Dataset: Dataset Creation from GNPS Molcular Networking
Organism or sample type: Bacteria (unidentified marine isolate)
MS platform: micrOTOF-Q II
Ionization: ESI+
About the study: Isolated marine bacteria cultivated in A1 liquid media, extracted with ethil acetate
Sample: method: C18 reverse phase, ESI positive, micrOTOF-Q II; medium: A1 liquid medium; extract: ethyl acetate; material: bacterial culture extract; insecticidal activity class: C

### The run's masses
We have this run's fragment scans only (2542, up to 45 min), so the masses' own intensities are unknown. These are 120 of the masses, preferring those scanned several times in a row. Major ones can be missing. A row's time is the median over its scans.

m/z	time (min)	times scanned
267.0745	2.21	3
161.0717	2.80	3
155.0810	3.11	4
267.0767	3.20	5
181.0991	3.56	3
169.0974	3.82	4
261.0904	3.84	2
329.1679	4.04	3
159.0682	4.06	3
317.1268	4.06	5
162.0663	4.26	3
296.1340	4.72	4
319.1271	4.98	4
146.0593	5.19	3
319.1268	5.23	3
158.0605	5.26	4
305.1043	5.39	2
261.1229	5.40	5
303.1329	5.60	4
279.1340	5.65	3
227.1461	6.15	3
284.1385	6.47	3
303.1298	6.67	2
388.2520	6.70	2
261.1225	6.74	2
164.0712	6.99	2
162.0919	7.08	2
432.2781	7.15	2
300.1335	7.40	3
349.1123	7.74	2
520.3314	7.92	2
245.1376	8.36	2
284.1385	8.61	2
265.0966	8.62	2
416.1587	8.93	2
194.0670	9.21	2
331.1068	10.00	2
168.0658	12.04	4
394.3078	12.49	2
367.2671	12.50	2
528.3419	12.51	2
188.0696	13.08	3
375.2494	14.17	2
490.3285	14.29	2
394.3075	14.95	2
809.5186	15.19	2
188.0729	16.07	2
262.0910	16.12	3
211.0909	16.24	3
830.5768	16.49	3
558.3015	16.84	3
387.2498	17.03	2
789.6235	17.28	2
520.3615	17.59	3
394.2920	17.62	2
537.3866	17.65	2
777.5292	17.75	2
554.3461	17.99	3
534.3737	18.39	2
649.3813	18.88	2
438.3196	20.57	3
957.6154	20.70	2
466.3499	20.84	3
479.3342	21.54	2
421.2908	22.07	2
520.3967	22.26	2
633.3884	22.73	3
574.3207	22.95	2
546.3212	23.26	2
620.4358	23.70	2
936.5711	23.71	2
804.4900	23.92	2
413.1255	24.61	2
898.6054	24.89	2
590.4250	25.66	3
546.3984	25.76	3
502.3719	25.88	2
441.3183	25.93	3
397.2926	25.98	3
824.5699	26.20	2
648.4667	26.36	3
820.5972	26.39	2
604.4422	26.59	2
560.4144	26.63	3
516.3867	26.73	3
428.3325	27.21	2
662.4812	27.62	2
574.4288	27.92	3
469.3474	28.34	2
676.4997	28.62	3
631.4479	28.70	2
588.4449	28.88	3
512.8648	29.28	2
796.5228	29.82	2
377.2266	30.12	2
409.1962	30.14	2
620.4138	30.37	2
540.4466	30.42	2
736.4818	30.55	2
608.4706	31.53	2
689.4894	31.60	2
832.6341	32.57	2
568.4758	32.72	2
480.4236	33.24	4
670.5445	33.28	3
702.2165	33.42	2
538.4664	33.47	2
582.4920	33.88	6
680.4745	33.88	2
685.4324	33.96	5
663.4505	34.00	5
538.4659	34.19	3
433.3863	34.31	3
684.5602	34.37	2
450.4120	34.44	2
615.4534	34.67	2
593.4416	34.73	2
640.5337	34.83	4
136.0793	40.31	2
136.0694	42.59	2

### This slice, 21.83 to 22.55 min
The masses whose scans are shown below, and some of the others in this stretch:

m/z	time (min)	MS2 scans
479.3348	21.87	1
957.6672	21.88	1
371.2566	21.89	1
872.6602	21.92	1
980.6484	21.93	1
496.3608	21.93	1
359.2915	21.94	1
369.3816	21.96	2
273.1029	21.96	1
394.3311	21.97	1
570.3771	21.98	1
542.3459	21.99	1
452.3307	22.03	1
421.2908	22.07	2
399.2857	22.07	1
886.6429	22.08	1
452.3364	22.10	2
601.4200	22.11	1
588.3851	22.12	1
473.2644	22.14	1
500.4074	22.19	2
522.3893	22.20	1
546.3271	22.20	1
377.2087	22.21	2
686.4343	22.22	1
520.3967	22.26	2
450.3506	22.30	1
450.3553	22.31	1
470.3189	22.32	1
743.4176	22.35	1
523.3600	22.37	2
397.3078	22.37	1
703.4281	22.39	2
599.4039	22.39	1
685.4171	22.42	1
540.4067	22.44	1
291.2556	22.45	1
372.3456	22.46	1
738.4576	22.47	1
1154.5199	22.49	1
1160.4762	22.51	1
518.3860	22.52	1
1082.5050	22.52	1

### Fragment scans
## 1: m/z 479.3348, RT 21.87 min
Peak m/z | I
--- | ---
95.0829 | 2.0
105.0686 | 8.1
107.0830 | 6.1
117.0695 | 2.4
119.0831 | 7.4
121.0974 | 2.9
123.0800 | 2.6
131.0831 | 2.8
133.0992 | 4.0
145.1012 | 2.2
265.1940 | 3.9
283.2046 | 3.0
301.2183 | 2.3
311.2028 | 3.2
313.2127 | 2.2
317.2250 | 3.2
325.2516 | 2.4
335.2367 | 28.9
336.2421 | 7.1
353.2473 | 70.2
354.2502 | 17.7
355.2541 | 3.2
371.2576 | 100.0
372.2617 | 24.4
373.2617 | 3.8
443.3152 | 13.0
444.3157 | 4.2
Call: Likely formula C28H46O6 ([M+H]+, ion C28H47O6+). Some main peaks are unassigned, so the spectrum may be mixed.

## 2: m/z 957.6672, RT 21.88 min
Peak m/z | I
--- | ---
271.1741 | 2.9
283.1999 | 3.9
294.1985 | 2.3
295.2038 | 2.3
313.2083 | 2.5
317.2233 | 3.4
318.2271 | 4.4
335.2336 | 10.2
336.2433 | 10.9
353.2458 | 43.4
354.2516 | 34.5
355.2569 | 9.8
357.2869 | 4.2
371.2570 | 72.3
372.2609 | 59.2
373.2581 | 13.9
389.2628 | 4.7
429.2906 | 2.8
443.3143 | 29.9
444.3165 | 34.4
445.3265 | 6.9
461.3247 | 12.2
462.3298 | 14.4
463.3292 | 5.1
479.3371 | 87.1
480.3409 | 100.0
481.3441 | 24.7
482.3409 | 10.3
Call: Elutes with scan 1, and the two masses fit one molecule, C28H46O6, as [M+H]+ there and [2M+H]+ here. So this ion is probably C56H93O12+.
Annotated peaks:
  m/z 479.3371 C28H47O6+
  m/z 461.3247 C28H45O5+
  m/z 445.3265 C28H45O4+
  m/z 443.3143 C28H43O4+
  m/z 389.2628 C24H37O4+
  m/z 373.2581 C20H37O6+
  m/z 371.2570 C24H35O3+
  m/z 353.2458 C24H33O2+
  m/z 335.2336 C24H31O+

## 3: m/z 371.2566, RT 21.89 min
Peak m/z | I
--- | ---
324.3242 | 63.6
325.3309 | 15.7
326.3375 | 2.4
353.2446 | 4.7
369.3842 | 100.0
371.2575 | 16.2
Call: Best ion formula, uncertain: C24H35O3+. May be an in-source fragment. Some main peaks are unassigned, so the spectrum may be mixed.

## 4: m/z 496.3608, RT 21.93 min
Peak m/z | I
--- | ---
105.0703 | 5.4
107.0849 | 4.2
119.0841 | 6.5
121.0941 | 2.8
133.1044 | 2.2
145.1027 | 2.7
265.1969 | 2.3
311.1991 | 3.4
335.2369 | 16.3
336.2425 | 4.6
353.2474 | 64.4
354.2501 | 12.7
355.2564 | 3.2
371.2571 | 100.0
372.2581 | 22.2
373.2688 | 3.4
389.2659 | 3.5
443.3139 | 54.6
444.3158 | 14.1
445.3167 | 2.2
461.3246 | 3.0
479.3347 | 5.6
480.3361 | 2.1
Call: Comes out with scan 1, and the two masses fit one molecule, C28H46O6, as [M+H]+ there and [M+NH4]+ here. That would make the ion C28H50NO6+.

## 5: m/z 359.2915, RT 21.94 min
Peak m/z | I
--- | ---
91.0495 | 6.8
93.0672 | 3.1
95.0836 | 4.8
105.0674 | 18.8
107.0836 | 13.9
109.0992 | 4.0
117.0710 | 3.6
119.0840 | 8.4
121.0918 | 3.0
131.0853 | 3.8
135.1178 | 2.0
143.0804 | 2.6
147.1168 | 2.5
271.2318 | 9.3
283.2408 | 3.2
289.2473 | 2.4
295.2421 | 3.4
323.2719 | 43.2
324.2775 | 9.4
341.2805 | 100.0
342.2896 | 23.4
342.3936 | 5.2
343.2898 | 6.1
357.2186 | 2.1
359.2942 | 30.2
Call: Ion formula C24H39O2+; adduct and structure open.
Annotated peaks:
  m/z 359.2942 C24H39O2+ (precursor)
  m/z 341.2805 C24H37O+
  m/z 323.2719 C24H35+
  m/z 119.0840 C9H11+
  m/z 109.0992 C8H13+
  m/z 107.0836 C8H11+
  m/z 95.0836 C7H11+

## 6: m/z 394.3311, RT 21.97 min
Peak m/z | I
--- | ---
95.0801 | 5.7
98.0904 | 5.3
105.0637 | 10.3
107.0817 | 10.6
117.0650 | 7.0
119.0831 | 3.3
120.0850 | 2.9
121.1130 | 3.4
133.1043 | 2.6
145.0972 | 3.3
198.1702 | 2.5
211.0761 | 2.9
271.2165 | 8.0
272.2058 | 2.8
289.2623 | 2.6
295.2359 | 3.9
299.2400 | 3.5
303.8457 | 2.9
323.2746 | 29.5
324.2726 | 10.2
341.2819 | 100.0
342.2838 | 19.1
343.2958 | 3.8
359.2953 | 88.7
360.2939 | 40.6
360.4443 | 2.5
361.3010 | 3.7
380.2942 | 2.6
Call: Tentatively Lithocholic acid, CC(CCC(=O)O)C1CCC2C3CCC4CC(O)CCC4(C)C3CCC12C (C24H40O3, [M+NH4]+).
Annotated peaks:
  m/z 359.2953 C24H39O2+
  m/z 341.2819 C24H37O+
  m/z 323.2746 C24H35+
Ranked candidates for C24H40O3 [M+NH4]+:
  Lithocholic acid, CC(CCC(=O)O)C1CCC2C3CCC4CC(O)CCC4(C)C3CCC12C 0.57
  CC(CCC(=O)O)C1CC(O)C2C3CCC4CCCCC4(C)C3CCC12C 0.03
  something else 0.40

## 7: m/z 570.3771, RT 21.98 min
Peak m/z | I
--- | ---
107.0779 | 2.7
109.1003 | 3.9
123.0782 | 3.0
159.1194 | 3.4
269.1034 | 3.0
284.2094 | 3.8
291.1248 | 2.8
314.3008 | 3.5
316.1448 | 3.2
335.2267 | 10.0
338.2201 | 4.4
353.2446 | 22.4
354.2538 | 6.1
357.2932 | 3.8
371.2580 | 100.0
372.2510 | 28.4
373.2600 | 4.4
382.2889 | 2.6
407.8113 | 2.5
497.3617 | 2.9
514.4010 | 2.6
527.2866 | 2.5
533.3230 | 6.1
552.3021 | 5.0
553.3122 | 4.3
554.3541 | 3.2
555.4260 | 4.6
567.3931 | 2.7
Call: Formula candidates: C27H57NO9P+, score 0.25.

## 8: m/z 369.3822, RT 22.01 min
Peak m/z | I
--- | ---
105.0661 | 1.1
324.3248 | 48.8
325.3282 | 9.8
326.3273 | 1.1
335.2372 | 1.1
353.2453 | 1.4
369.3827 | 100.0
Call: Likely Stearamidopropyl dimethylamine, CCCCCCCCCCCCCCCCCC(=O)NCCCN(C)C or a close isomer (C23H48N2O, [M+H]+). Likely class: Fatty Acyls.
Annotated peaks:
  m/z 369.3827 C23H49N2O+ (precursor)
  m/z 324.3248 C21H42NO+

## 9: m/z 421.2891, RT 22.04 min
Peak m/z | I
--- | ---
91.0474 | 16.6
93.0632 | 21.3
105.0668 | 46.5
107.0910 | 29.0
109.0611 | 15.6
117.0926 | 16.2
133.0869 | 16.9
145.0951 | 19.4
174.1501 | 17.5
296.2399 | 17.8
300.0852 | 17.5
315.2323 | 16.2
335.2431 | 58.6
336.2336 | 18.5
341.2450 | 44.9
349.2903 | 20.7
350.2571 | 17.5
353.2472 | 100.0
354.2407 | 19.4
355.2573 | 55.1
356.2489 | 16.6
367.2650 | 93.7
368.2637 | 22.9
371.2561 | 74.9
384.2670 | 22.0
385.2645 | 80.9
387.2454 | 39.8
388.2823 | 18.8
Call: Mass differences fit 2 H2O to 385.2645. Low-mass fragments fit 145.0951 C6H13N2O2+.

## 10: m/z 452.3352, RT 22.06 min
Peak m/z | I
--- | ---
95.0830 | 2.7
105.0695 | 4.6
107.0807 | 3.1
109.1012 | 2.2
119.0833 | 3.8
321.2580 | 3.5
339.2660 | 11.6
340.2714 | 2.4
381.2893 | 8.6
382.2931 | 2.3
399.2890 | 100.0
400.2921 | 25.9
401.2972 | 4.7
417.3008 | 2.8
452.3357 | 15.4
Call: Formula only (level 4): ion C26H46NO5+; adduct uncertain.
Annotated peaks:
  m/z 452.3357 C26H46NO5+ (precursor)
  m/z 399.2890 C26H39O3+
  m/z 339.2660 C24H35O+
  m/z 105.0695 C8H9+

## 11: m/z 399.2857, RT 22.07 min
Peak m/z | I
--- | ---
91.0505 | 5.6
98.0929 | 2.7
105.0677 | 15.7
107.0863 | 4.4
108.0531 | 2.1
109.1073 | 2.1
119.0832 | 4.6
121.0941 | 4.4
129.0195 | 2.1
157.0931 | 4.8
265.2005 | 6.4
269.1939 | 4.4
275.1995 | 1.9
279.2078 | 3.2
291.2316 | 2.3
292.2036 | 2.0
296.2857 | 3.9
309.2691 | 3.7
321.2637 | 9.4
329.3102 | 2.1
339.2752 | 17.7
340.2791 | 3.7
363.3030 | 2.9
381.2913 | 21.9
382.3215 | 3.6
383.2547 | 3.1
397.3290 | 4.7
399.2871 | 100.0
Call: Low-mass fragments fit 107.0863 C8H11+.

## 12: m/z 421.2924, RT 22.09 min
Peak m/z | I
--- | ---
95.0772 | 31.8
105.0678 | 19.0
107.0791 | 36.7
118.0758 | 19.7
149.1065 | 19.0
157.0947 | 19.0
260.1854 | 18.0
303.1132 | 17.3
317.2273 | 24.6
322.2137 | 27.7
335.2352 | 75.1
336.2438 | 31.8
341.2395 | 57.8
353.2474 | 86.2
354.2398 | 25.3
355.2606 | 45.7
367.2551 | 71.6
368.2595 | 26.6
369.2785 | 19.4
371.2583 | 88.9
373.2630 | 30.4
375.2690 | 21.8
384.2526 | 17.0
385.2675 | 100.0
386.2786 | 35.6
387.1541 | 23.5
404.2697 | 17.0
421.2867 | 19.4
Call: Mass differences fit 2 H2O to 385.2675, 3 H2O to 367.2551.

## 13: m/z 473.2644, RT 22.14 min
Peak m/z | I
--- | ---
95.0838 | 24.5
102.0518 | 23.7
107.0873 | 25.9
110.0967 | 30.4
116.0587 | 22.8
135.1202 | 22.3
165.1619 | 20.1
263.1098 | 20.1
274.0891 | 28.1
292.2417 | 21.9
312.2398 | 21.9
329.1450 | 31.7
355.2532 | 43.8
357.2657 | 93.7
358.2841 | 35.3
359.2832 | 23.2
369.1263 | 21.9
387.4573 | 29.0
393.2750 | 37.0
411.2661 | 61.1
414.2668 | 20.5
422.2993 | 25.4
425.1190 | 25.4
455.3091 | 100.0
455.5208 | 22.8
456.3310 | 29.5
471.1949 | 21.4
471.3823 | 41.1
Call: Best ion formula, uncertain: C22H43NaO7P+. Another ion of the same compound would help confirm this.

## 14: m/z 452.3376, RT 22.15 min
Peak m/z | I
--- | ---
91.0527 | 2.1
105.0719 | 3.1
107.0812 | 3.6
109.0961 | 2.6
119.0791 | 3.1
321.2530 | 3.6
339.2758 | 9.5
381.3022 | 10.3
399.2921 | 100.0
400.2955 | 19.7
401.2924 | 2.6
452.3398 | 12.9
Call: The ion is best explained as C26H46NO5+.
Annotated peaks:
  m/z 452.3398 C26H46NO5+ (precursor)
  m/z 399.2921 C26H39O3+

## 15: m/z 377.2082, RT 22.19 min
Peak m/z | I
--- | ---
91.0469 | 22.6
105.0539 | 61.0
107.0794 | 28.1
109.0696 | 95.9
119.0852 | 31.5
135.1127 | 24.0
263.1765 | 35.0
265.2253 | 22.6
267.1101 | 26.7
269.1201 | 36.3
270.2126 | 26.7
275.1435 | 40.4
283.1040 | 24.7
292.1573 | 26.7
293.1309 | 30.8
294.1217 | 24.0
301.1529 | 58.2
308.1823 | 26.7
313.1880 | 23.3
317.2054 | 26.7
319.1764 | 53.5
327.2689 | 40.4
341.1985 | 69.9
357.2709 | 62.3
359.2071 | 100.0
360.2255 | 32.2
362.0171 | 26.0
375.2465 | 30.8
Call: Mass differences fit CH2O2 + H2O to 313.1880. Low-mass fragments fit 107.0794 C3H11N2O2+.

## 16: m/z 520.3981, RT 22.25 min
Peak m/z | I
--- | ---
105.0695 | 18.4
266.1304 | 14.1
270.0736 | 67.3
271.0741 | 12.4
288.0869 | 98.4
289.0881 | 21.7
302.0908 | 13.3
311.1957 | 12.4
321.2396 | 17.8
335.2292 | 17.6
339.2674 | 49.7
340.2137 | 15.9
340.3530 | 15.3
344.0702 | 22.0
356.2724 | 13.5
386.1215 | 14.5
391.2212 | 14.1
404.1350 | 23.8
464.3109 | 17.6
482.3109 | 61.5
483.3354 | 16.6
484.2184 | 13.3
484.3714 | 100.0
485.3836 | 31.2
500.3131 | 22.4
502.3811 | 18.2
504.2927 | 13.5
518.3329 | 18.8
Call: Mass differences fit H2O to 502.3811, 2 H2O to 484.3714.

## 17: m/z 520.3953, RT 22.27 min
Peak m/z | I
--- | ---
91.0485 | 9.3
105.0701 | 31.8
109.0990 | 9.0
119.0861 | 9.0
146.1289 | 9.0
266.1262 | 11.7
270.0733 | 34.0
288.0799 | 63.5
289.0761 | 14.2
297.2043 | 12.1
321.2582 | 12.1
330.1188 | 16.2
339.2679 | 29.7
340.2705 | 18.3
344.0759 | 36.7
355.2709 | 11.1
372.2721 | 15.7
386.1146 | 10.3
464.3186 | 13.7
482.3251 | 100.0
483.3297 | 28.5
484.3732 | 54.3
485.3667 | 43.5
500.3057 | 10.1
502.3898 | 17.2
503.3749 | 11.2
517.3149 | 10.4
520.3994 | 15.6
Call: Mass differences fit 2 H2O to 484.3732. Low-mass fragments fit 146.1289 C6H16N3O+.

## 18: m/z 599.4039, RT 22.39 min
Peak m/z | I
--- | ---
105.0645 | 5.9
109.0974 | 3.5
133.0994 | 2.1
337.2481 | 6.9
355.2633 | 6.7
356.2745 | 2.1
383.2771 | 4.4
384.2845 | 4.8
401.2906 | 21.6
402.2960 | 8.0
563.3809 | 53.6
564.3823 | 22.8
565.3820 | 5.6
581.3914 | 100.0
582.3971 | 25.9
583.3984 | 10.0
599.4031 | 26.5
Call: Mass differences fit H2O to 581.3914, 2 H2O to 563.3809. Formula candidates: C33H56N2NaO6+, score 0.13.

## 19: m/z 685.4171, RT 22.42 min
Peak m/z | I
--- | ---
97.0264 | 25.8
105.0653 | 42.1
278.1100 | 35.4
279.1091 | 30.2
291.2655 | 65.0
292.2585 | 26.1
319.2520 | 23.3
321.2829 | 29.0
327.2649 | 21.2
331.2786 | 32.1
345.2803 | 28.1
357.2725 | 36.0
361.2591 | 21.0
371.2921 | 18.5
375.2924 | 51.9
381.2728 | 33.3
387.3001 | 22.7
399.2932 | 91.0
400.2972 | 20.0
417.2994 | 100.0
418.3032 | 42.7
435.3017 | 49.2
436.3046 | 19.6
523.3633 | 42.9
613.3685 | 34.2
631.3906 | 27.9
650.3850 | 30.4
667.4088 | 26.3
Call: Mass differences fit C6H10O5 to 523.3633. Formula candidates: C37H57N4O8+, score 0.12.

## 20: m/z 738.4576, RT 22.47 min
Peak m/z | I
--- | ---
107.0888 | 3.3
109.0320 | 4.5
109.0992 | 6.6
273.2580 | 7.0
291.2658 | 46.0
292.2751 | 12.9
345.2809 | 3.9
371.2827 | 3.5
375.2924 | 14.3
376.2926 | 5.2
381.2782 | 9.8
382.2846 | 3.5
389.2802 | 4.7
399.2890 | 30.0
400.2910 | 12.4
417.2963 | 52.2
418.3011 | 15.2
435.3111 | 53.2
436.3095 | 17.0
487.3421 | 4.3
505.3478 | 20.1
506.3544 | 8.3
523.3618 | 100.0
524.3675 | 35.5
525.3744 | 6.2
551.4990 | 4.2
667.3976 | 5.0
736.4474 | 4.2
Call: Formula candidates: C36H69NO12P+, score 0.25; C43H64NO9+, score 0.10.

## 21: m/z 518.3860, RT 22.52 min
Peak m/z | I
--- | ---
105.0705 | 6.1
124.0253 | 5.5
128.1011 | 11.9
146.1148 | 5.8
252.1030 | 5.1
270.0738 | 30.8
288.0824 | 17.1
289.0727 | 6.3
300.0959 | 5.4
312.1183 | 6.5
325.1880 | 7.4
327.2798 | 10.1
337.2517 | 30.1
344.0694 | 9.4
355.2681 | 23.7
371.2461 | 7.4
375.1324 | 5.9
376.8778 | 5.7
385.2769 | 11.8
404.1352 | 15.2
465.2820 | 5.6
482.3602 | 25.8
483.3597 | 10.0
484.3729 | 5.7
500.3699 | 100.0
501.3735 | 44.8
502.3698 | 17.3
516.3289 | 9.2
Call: Best ion formula, uncertain: C31H52NO5+.
Annotated peaks:
  m/z 500.3699 C31H50NO4+
  m/z 482.3602 C31H48NO3+
  m/z 252.1030 C16H14NO2+
  m/z 124.0253 C2H6NO5+
  m/z 105.0705 C8H9+

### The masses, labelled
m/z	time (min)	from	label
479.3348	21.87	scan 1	probably C28H46O6 [M+H]+ (the spectrum may be mixed)
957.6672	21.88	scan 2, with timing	probably [2M+H]+ of the molecule that gives 479.3348 (C28H46O6)
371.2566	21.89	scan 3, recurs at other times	tentatively C24H35O3+ (the spectrum may be mixed) (perhaps background, or a peak's tail)
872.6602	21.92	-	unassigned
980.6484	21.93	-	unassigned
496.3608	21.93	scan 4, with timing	probably [M+NH4]+ of the molecule that gives 479.3348 (C28H46O6)
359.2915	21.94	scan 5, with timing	probably [M+H-H2O]+ of the molecule that gives 394.3311 (tentatively Lithocholic acid)
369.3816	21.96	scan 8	likely Stearamidopropyl dimethylamine or an isomer, C23H48N2O [M+H]+, usually a lab contaminant
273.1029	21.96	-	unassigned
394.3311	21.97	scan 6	tentatively Lithocholic acid, C24H40O3 [M+NH4]+
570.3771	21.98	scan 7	unassigned
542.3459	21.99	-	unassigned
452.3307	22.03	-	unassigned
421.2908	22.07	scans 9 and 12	unassigned
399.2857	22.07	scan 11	unassigned
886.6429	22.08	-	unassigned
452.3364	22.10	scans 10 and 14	C26H46NO5+
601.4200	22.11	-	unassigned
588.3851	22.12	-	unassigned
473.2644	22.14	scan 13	tentatively C22H43NaO7P+
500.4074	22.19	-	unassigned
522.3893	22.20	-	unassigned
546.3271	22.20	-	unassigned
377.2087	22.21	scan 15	unassigned
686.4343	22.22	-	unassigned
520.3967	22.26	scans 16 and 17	unassigned
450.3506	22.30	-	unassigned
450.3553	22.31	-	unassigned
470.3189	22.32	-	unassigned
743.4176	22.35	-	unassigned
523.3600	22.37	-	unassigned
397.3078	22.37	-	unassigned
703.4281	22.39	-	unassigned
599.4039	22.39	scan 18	unassigned
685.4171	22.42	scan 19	unassigned
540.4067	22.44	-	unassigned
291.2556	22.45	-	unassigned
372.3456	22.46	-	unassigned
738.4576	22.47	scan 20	unassigned
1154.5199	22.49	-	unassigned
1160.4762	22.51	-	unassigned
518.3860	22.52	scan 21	tentatively C31H52NO5+
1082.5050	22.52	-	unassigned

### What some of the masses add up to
- At 21.87 min, 3 masses probably come from one molecule, C28H46O6: 479.3348 [M+H]+, 496.3608 [M+NH4]+ and 957.6672 [2M+H]+.
- At 21.97 min, 2 masses probably come from one molecule, tentatively Lithocholic acid (C24H40O3): 394.3311 [M+NH4]+ and 359.2915 [M+H-H2O]+.